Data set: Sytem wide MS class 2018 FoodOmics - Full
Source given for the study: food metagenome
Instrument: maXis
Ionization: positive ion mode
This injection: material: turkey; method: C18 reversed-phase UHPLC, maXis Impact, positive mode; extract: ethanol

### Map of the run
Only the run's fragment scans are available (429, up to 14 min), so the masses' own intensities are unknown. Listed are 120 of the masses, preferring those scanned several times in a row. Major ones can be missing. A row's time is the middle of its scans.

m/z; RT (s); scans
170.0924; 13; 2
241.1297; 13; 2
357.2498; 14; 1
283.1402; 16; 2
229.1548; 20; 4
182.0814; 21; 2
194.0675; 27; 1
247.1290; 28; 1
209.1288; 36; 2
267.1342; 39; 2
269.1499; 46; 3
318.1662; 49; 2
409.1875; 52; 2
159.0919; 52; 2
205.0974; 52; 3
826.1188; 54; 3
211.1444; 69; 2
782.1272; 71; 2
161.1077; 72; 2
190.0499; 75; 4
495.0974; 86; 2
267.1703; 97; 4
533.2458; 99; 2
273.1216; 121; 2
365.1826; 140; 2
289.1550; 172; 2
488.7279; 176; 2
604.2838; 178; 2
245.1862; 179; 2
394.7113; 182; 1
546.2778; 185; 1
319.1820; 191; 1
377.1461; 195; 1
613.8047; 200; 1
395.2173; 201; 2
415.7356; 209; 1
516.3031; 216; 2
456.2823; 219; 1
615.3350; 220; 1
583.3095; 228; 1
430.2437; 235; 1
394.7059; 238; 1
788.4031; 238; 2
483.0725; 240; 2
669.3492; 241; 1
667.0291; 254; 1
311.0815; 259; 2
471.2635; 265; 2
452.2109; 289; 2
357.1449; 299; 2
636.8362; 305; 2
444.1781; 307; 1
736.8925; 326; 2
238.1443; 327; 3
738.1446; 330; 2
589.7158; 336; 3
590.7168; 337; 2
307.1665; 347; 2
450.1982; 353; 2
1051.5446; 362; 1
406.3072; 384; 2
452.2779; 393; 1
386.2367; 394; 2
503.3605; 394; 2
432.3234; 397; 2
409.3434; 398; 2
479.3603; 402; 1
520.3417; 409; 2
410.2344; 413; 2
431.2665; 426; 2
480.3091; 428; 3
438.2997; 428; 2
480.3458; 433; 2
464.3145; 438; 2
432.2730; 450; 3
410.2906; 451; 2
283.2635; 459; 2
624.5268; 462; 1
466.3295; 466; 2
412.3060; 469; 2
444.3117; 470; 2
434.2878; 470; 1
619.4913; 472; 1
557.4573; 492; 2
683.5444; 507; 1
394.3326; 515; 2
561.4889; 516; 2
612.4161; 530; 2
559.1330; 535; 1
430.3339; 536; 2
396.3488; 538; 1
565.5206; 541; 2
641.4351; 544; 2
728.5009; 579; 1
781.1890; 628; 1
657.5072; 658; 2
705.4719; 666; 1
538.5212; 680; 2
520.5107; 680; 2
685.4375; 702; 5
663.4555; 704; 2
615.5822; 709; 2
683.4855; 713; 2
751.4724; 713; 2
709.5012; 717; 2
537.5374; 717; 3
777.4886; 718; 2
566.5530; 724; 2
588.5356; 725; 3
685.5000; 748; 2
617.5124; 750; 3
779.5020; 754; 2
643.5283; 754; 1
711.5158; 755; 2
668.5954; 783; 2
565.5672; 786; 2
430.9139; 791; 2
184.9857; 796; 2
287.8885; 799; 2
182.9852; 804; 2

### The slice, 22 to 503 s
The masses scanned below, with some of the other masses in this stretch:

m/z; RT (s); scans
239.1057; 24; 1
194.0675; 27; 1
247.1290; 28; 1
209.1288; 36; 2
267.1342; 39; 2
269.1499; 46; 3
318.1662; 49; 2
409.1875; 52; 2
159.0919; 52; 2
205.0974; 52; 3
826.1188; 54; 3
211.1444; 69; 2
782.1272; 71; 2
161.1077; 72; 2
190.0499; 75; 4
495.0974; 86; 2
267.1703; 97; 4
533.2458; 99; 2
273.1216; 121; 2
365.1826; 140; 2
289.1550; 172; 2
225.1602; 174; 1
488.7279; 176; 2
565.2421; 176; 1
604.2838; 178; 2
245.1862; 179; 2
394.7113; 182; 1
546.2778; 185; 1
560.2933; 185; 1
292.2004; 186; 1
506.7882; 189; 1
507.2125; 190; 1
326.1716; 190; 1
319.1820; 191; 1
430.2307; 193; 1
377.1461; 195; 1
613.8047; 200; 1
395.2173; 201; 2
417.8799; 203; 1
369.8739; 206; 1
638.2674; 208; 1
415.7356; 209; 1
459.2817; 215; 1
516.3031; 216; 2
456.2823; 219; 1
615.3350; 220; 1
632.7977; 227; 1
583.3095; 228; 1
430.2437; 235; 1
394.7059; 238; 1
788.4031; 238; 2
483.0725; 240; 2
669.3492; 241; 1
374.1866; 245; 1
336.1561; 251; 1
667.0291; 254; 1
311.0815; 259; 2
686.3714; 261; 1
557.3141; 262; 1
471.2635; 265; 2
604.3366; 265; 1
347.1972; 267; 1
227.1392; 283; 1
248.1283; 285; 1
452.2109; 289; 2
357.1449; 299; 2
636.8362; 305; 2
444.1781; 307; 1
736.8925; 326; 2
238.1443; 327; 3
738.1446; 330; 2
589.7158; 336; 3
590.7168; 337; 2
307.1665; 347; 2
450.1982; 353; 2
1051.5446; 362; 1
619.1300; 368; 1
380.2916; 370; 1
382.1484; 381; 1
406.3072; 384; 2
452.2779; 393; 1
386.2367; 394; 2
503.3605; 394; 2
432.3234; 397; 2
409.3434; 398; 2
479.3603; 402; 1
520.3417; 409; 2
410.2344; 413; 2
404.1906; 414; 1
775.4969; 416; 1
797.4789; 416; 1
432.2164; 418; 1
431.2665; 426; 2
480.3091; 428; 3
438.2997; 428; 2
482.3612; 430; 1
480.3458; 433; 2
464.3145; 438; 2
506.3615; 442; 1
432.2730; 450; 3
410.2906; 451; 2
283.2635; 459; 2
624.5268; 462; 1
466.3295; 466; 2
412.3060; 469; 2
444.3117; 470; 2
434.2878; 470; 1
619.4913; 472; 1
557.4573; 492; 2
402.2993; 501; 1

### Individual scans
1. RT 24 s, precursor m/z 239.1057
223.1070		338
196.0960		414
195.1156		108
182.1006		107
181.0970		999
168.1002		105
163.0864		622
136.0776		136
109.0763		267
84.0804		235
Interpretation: Precursor loses CO2 to 195.1156. Small ions: 109.0763 C6H9N2+, 84.0804 C5H10N+. Possible markers: 84.0804 (lysine or pipecolate immonium). No confident formula. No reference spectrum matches.

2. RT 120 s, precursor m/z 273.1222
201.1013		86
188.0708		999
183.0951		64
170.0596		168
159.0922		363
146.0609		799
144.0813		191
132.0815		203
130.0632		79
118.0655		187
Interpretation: Small ions: 159.0922 C10H11N2+, 144.0813 C10H10N+, 132.0815 C9H10N+, 118.0655 C8H8N+. Possible markers: 159.0922 (tryptophan immonium). No confident formula. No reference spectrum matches.

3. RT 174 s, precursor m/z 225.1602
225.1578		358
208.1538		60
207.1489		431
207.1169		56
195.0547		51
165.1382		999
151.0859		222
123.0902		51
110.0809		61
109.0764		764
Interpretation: Best ion formula, uncertain: C12H21N2O2+. The call may need more than this one scan.
Peak formulas, by exact mass: 109.0764 C6H9N2+ | 165.1382 C10H17N2+ | 207.1489 C12H19N2O+ | 225.1578 C12H21N2O2+ precursor

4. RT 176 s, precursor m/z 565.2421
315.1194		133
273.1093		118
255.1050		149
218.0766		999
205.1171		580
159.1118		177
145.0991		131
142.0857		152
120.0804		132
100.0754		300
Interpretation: Small ions: 120.0804 C8H10N+. No confident formula. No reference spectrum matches.

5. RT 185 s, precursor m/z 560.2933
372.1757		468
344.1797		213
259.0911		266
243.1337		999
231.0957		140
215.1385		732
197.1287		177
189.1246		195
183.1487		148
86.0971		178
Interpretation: Best ion formula, uncertain: C24H42N5O10+.
Peak formulas, by exact mass: 86.0971 C5H12N+ | 189.1246 C8H17N2O3+ | 197.1287 C10H17N2O2+ | 231.0957 C7H13N5O4+• | 243.1337 C11H19N2O4+

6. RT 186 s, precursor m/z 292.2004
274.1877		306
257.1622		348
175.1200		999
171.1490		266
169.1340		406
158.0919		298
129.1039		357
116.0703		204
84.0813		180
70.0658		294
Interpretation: Small ions: 116.0703 C5H10NO2+, 84.0813 C5H10N+, 70.0658 C4H8N+. Possible markers: 84.0813 (lysine or pipecolate immonium), 70.0658 (proline immonium). No confident formula. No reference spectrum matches.

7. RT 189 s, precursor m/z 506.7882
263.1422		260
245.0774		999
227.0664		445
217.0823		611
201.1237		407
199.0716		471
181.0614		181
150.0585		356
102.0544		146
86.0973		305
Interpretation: Small ions: 102.0544 C4H8NO2+, 86.0973 C5H12N+. Possible markers: 86.0973 (leucine or isoleucine immonium). No confident formula. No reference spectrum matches.

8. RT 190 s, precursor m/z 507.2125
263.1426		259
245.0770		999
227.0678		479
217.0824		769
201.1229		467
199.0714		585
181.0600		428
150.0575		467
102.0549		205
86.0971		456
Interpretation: Small ions: 102.0549 C4H8NO2+, 86.0971 C5H12N+. Possible markers: 86.0971 (leucine or isoleucine immonium). No confident formula. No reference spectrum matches.

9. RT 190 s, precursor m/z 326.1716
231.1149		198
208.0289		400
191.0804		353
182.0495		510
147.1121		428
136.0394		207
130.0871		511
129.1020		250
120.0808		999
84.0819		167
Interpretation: Small ions: 130.0871 C6H12NO2+, 120.0808 C8H10N+. Possible markers: 120.0808 (phenylalanine immonium). No confident formula. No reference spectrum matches.

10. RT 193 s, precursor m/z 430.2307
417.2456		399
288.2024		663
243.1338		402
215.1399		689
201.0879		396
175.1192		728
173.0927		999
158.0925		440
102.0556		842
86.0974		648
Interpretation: Small ions: 173.0927 C7H13N2O3+, 158.0925 C6H12N3O2+, 102.0556 C4H8NO2+, 86.0974 C5H12N+. Possible markers: 86.0974 (leucine or isoleucine immonium). No confident formula. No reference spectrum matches.

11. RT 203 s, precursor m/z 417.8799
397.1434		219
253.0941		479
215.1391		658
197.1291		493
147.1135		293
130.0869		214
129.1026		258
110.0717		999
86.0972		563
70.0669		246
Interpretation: Small ions: 147.1135 C6H15N2O2+, 130.0869 C6H12NO2+, 129.1026 C6H13N2O+, 86.0972 C5H12N+. Possible markers: 86.0972 (leucine or isoleucine immonium). No confident formula. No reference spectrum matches.

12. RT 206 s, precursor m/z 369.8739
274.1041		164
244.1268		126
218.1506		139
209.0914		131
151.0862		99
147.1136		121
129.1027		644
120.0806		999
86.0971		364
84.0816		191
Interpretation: Small ions: 147.1136 C6H15N2O2+, 129.1027 C6H13N2O+, 120.0806 C8H10N+, 86.0971 C5H12N+, 84.0816 C5H10N+. Possible markers: 120.0806 (phenylalanine immonium), 86.0971 (leucine or isoleucine immonium), 84.0816 (lysine or pipecolate immonium). No confident formula. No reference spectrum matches.

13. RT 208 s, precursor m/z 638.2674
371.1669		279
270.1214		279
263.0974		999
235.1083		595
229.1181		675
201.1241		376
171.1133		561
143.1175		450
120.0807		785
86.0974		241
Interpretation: Best ion formula, uncertain: C28H40N5O12+.
Possible structures for C28H39N5O12 [M+H]+ (probability): CCC(C)C(NC(=O)C(CC(=O)O)NC(=O)C(N)Cc1ccccc1)C(=O)NC(CCC(=O)O)C(=O)NC(CC(=O)O)C(=O)O (in silico), p=6% | CC(C)CC(NC(=O)C(CC(=O)O)NC(=O)C(N)Cc1ccccc1)C(=O)NC(CC(=O)O)C(=O)NC(CCC(=O)O)C(=O)O (in silico), p=5% | CC(C)C(NC(=O)C(CCC(=O)O)NC(=O)C(CC(=O)O)NC(=O)C(N)Cc1ccccc1)C(=O)NC(CCC(=O)O)C(=O)O (in silico), p=3% | none of these, p=86%
Peak formulas, by exact mass: 86.0974 C5H12N+ | 120.0807 C8H10N+ | 143.1175 C7H15N2O+ | 171.1133 C8H15N2O2+ | 201.1241 C9H17N2O3+ | 229.1181 C10H17N2O4+ | 235.1083 C12H15N2O3+ | 270.1214 C10H16N5O4+

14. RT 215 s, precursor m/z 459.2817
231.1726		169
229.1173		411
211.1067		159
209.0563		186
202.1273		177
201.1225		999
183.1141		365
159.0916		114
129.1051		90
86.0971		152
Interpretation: Likely formula C21H38N4O7 ([M+H]+, ion C21H39N4O7+).

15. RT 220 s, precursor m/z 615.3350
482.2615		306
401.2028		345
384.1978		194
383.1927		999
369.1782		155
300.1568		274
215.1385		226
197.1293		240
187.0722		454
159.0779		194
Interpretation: No confident formula. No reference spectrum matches.

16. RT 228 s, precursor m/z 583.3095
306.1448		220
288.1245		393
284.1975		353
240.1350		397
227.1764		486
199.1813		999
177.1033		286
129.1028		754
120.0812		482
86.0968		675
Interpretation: Small ions: 129.1028 C6H13N2O+, 120.0812 C8H10N+, 86.0968 C5H12N+. Possible markers: 120.0812 (phenylalanine immonium), 86.0968 (leucine or isoleucine immonium). Candidate ion formulas, none certain: C26H43N6O9+, score 0.11. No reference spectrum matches.

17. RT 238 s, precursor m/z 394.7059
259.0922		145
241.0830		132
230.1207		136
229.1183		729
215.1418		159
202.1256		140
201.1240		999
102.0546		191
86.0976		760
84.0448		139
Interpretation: Small ions: 102.0546 C4H8NO2+, 84.0448 C4H6NO+. No confident formula. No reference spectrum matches.

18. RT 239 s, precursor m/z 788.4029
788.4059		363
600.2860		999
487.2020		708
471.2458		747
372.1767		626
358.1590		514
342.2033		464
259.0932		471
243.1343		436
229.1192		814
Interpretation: Likely formula C34H57N7O14 ([M+H]+, ion C34H58N7O14+).
Peak formulas, by exact mass: 243.1343 C11H19N2O4+ | 600.2860 C21H42N7O13+ | 788.4059 C34H58N7O14+ precursor

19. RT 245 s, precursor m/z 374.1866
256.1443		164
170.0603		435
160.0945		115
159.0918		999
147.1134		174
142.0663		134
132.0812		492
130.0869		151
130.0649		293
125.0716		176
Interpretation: Small ions: 159.0918 C10H11N2+, 147.1134 C6H15N2O2+, 142.0663 C10H8N+, 132.0812 C9H10N+, 130.0869 C6H12NO2+, 130.0649 C9H8N+, 125.0716 C6H9N2O+. Possible markers: 159.0918 (tryptophan immonium), 130.0649 (indole methylene). No confident formula. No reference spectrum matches.

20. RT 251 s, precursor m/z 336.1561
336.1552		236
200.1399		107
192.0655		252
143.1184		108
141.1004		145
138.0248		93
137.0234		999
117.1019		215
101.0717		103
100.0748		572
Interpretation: Small ions: 143.1184 C7H15N2O+, 117.1019 C5H13N2O+, 101.0717 C4H9N2O+. No confident formula. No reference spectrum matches.

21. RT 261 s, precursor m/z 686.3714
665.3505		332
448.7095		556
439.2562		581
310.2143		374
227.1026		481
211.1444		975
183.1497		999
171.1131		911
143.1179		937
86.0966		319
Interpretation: Small ions: 86.0966 C5H12N+. Possible markers: 86.0966 (leucine or isoleucine immonium). No confident formula. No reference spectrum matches.

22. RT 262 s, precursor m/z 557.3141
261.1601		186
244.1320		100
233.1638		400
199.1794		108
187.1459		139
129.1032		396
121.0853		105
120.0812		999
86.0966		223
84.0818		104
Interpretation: Small ions: 129.1032 C6H13N2O+, 120.0812 C8H10N+, 86.0966 C5H12N+, 84.0818 C5H10N+. Possible markers: 120.0812 (phenylalanine immonium), 86.0966 (leucine or isoleucine immonium). No confident formula. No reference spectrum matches.

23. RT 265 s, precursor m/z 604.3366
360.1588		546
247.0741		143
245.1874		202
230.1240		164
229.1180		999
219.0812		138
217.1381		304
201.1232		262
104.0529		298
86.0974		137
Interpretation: Likely formula C27H49N5O8S ([M+H]+, ion C27H50N5O8S+).
Peak formulas, by exact mass: 86.0974 C5H12N+ | 104.0529 C4H10NS+ | 201.1232 C9H17N2O3+ | 217.1381 C10H21N2OS+ | 229.1180 C10H17N2O4+ | 245.1874 C12H25N2O3+ | 360.1588 C15H26N3O5S+

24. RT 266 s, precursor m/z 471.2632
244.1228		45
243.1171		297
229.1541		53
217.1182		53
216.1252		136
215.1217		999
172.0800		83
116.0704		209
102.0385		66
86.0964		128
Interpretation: Small ions: 116.0704 C5H10NO2+, 86.0964 C5H12N+. No confident formula. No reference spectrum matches.

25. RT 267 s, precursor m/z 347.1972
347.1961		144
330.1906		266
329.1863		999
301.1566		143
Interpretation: Likely formula C19H26N2O4 ([M+H]+, ion C19H27N2O4+).
Possible structures for C19H26N2O4 [M+H]+ (probability): CCOC(=O)C1CCN(CC(O)c2c[nH]c3ccc(OC)cc23)CC1, p=36% | OC1(c2ccc(N3CC4CCC(C3)O4)cn2)CCC2(CC1)OCCO2, p=4% | none of these, p=60%
Peak formulas, by exact mass: 301.1566 C17H21N2O3+ | 329.1863 C19H25N2O3+ | 347.1961 C19H27N2O4+ precursor

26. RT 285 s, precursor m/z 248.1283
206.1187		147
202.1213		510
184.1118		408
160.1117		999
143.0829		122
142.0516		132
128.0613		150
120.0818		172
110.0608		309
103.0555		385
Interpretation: Likely formula C14H17NO3 ([M+H]+, ion C14H18NO3+). This scan alone may not settle the call.
Possible structures for C14H17NO3 [M+H]+ (probability): 2-(4-oxopent-2-en-2-ylamino)-3-phenylpropanoic acid, CC(=O)C=C(C)NC(Cc1ccccc1)C(=O)O, p=40% | none of these, p=60%
Peak formulas, by exact mass: 103.0555 C8H7+ | 110.0608 C6H8NO+ | 120.0818 C8H10N+ | 160.1117 C11H14N+ | 184.1118 C13H14N+ | 206.1187 C12H16NO2+

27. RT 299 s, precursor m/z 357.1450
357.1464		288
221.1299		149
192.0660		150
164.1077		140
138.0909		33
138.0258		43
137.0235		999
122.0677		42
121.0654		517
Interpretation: Likely formula C19H20N2O5 ([M+H]+, ion C19H21N2O5+).
Possible structures for C19H20N2O5 [M+H]+ (probability): CC1OC(c2cccc(O)c2O)=NC1C(=O)NCCc1ccc(O)cc1 (in silico), p=14% | none of these, p=86%
Peak formulas, by exact mass: 121.0654 C8H9O+ | 137.0235 C7H5O3+ | 164.1077 C10H14NO+ | 192.0660 C10H10NO3+ | 221.1299 C12H17N2O2+ | 357.1464 C19H21N2O5+ precursor

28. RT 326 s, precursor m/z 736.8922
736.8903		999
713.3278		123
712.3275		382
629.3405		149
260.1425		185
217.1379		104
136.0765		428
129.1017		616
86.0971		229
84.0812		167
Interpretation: Small ions: 136.0765 C8H10NO+, 86.0971 C5H12N+, 84.0812 C5H10N+. Possible markers: 136.0765 (tyrosine immonium), 86.0971 (leucine or isoleucine immonium), 84.0812 (lysine or pipecolate immonium). No confident formula. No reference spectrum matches.

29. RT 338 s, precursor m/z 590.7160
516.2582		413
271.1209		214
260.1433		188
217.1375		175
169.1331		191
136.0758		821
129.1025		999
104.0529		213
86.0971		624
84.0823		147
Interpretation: Small ions: 86.0971 C5H12N+. Possible markers: 86.0971 (leucine or isoleucine immonium). No confident formula. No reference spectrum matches.

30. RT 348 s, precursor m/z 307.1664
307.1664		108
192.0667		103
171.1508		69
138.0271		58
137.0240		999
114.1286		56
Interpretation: Small ions: 114.1286 C7H16N+. Candidate ion formulas, none certain: C16H23N2O4+, score 0.41. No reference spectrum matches.

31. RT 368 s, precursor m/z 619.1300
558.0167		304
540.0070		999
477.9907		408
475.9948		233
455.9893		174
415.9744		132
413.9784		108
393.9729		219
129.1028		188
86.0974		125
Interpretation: Reads as inorganic or metal-containing ion.

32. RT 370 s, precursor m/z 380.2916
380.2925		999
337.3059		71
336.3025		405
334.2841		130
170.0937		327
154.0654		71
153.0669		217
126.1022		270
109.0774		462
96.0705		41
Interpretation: Likely formula C21H37N3O3 ([M+H]+, ion C21H38N3O3+). Likely class: Carboxylic acids and derivatives.
Possible structures for C21H37N3O3 [M+H]+ (probability): CCCCCCCCCCCCCC(=O)NC(Cc1cncn1C)C(=O)O (in silico), p=22% | none of these, p=78%
Peak formulas, by exact mass: 126.1022 C6H12N3+ | 153.0669 C7H9N2O2+ | 154.0654 C11H8N+ | 170.0937 C7H12N3O2+ | 336.3025 C20H38N3O+ | 380.2925 C21H38N3O3+ precursor

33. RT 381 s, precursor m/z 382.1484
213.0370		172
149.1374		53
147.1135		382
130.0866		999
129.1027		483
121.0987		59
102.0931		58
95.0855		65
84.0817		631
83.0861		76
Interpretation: Small ions: 147.1135 C6H15N2O2+, 130.0866 C6H12NO2+, 129.1027 C6H13N2O+, 95.0855 C7H11+, 84.0817 C5H10N+, 83.0861 C6H11+. Possible markers: 84.0817 (lysine or pipecolate immonium). No confident formula. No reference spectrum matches.

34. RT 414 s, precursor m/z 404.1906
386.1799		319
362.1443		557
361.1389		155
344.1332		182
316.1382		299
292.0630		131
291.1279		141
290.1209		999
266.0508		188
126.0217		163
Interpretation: Precursor loses H2O to 386.1799, C3H6 to 362.1443. No confident formula. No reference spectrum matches.

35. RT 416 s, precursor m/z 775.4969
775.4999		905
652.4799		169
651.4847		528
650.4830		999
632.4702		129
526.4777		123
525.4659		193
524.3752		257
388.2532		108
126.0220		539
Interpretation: A weak lead: FA 18:2 amide of taurine, C20H37NO4S, [2M+H]+. This ion alone may not settle the call.
Peak formulas, by exact mass: 126.0220 C2H8NO3S+ | 388.2532 C20H38NO4S+ | 650.4830 C38H68NO5S+ | 775.4999 C40H75N2O8S2+ precursor

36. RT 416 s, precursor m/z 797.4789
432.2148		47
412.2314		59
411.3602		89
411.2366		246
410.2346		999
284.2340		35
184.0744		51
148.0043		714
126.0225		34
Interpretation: Appears at about the same time as scan 35, and the two masses fit one molecule, C20H37NO4S, as [2M+H]+ there and [2M+Na]+ here. A weak lead: FA 18:2 amide of taurine, C20H37NO4S, [2M+Na]+. This ion alone may not settle the call.

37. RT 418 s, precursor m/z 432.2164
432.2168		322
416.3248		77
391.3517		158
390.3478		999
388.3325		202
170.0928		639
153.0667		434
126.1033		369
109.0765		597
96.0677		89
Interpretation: Small ions: 170.0928 C7H12N3O2+, 153.0667 C7H9N2O2+, 109.0765 C6H9N2+. No confident formula. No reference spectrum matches.

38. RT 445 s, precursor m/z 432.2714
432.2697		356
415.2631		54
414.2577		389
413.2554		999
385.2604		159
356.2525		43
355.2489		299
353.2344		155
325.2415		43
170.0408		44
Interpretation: Best ion formula, uncertain: C23H39NNaO5+. This scan alone may not settle the call.
Peak formulas, by exact mass: 353.2344 C20H33O5+ | 355.2489 C20H35O5+ | 385.2604 C22H36NNaO3+• | 432.2697 C23H39NNaO5+ precursor

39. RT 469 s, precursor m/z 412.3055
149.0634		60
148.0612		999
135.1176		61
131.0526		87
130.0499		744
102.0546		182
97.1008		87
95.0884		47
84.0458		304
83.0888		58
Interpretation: A weak lead: FA 18:1 amide of glutamic acid, C23H41NO5, [M+H]+.
Peak formulas, by exact mass: 97.1008 C7H13+ | 102.0546 C4H8NO2+ | 130.0499 C5H8NO3+ | 135.1176 C10H15+ | 148.0612 C5H10NO4+

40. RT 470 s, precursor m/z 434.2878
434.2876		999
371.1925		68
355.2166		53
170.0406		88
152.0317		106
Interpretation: Elutes with scan 39, and the two masses fit one molecule, C23H41NO5, as [M+H]+ there and [M+Na]+ here. That would make the ion C23H41NNaO5+.

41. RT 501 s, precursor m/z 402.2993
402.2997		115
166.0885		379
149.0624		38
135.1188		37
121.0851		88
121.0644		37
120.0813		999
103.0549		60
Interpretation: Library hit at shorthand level: FA 16:1 amide of phenylalanine | C25H39NO3 | [M+H]+.
Peak formulas, by exact mass: 103.0549 C8H7+ | 120.0813 C8H10N+ | 402.2997 C25H40NO3+ precursor

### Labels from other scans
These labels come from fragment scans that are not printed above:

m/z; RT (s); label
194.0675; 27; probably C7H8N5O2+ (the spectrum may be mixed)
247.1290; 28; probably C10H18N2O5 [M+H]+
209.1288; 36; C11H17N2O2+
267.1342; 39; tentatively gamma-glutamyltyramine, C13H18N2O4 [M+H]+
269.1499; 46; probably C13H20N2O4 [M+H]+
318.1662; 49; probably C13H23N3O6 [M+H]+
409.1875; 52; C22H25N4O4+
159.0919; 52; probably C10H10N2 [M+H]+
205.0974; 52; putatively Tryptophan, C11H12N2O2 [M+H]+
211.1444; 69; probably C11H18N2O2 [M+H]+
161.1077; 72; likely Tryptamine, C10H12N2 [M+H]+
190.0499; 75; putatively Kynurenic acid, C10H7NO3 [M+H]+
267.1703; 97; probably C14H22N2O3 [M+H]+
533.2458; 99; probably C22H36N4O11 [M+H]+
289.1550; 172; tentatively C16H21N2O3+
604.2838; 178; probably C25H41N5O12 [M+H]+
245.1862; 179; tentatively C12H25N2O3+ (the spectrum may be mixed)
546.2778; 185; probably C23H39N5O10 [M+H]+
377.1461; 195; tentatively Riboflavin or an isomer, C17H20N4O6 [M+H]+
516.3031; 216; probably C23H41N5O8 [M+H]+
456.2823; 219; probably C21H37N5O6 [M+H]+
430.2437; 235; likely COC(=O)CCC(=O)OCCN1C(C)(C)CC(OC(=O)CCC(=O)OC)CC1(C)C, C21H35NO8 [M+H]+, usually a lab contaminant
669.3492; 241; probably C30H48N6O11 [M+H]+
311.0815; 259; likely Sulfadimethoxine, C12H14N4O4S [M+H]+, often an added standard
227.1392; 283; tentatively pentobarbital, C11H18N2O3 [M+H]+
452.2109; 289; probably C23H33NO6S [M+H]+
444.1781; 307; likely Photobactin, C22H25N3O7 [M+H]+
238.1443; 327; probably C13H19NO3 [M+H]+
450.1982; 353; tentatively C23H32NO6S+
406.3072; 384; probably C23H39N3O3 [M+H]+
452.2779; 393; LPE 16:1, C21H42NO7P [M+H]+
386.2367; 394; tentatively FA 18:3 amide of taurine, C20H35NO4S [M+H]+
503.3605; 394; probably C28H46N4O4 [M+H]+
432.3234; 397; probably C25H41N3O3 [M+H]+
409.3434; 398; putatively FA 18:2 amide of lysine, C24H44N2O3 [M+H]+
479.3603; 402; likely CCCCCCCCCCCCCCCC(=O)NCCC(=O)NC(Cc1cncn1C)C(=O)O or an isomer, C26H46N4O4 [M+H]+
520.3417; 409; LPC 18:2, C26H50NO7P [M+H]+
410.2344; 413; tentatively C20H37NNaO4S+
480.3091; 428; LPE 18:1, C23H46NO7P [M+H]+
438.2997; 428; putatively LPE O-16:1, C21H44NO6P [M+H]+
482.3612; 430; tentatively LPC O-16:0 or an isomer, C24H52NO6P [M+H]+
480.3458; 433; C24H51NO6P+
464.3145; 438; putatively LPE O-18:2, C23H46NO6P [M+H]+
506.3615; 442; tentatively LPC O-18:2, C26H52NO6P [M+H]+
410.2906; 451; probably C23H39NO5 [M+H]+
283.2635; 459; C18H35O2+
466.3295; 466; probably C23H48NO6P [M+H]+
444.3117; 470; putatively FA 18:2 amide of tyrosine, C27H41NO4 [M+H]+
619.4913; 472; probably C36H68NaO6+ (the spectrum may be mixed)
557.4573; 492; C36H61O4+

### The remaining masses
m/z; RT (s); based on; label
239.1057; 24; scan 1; no label
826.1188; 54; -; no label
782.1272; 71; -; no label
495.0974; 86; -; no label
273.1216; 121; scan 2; no label
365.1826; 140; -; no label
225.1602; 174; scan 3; tentatively C12H21N2O2+
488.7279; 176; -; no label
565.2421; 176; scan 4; no label
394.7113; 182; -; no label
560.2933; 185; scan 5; tentatively C24H42N5O10+
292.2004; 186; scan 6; no label
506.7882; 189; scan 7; no label
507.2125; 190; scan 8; no label
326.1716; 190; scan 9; no label
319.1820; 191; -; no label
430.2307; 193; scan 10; no label
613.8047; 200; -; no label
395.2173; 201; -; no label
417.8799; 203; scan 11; no label
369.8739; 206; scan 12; no label
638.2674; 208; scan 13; tentatively C28H40N5O12+
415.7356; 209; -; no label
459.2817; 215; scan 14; probably C21H38N4O7 [M+H]+
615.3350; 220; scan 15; no label
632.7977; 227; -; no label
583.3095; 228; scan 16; no label
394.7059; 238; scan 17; no label
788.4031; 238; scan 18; probably C34H57N7O14 [M+H]+
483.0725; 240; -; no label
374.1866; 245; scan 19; no label
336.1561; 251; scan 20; no label
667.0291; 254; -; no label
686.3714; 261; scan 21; no label
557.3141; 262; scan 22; no label
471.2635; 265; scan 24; no label
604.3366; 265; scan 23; probably C27H49N5O8S [M+H]+
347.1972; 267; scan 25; probably C19H26N2O4 [M+H]+
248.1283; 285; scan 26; probably C14H17NO3 [M+H]+
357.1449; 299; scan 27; probably C19H20N2O5 [M+H]+
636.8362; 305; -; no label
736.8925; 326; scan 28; no label
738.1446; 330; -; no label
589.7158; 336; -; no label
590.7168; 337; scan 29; no label
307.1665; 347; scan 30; no label
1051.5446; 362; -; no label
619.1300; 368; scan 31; probably an inorganic or metal-containing ion
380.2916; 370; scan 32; probably C21H37N3O3 [M+H]+
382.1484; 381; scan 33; no label
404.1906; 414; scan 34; no label
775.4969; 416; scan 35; tentatively FA 18:2 amide of taurine, C20H37NO4S [2M+H]+
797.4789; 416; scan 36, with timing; probably [2M+Na]+ of the molecule that gives 775.4969 (tentatively FA 18:2 amide of taurine)
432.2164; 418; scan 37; no label
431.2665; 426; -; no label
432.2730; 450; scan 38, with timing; probably [M+Na]+ of the molecule that gives 410.2906 (C23H39NO5)
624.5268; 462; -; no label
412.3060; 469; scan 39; tentatively FA 18:1 amide of glutamic acid, C23H41NO5 [M+H]+
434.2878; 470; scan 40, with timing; probably [M+Na]+ of the molecule that gives 412.3060 (tentatively FA 18:1 amide of glutamic acid)
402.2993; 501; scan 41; putatively FA 16:1 amide of phenylalanine, C25H39NO3 [M+H]+

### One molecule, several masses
- At 416 s, 2 masses probably come from one molecule, tentatively FA 18:2 amide of taurine (C20H37NO4S): 775.4969 [2M+H]+ and 797.4789 [2M+Na]+.
- At 451 s, 2 masses probably come from one molecule, C23H39NO5: 410.2906 [M+H]+ and 432.2730 [M+Na]+.
- At 469 s, 2 masses probably come from one molecule, tentatively FA 18:1 amide of glutamic acid (C23H41NO5): 412.3060 [M+H]+ and 434.2878 [M+Na]+.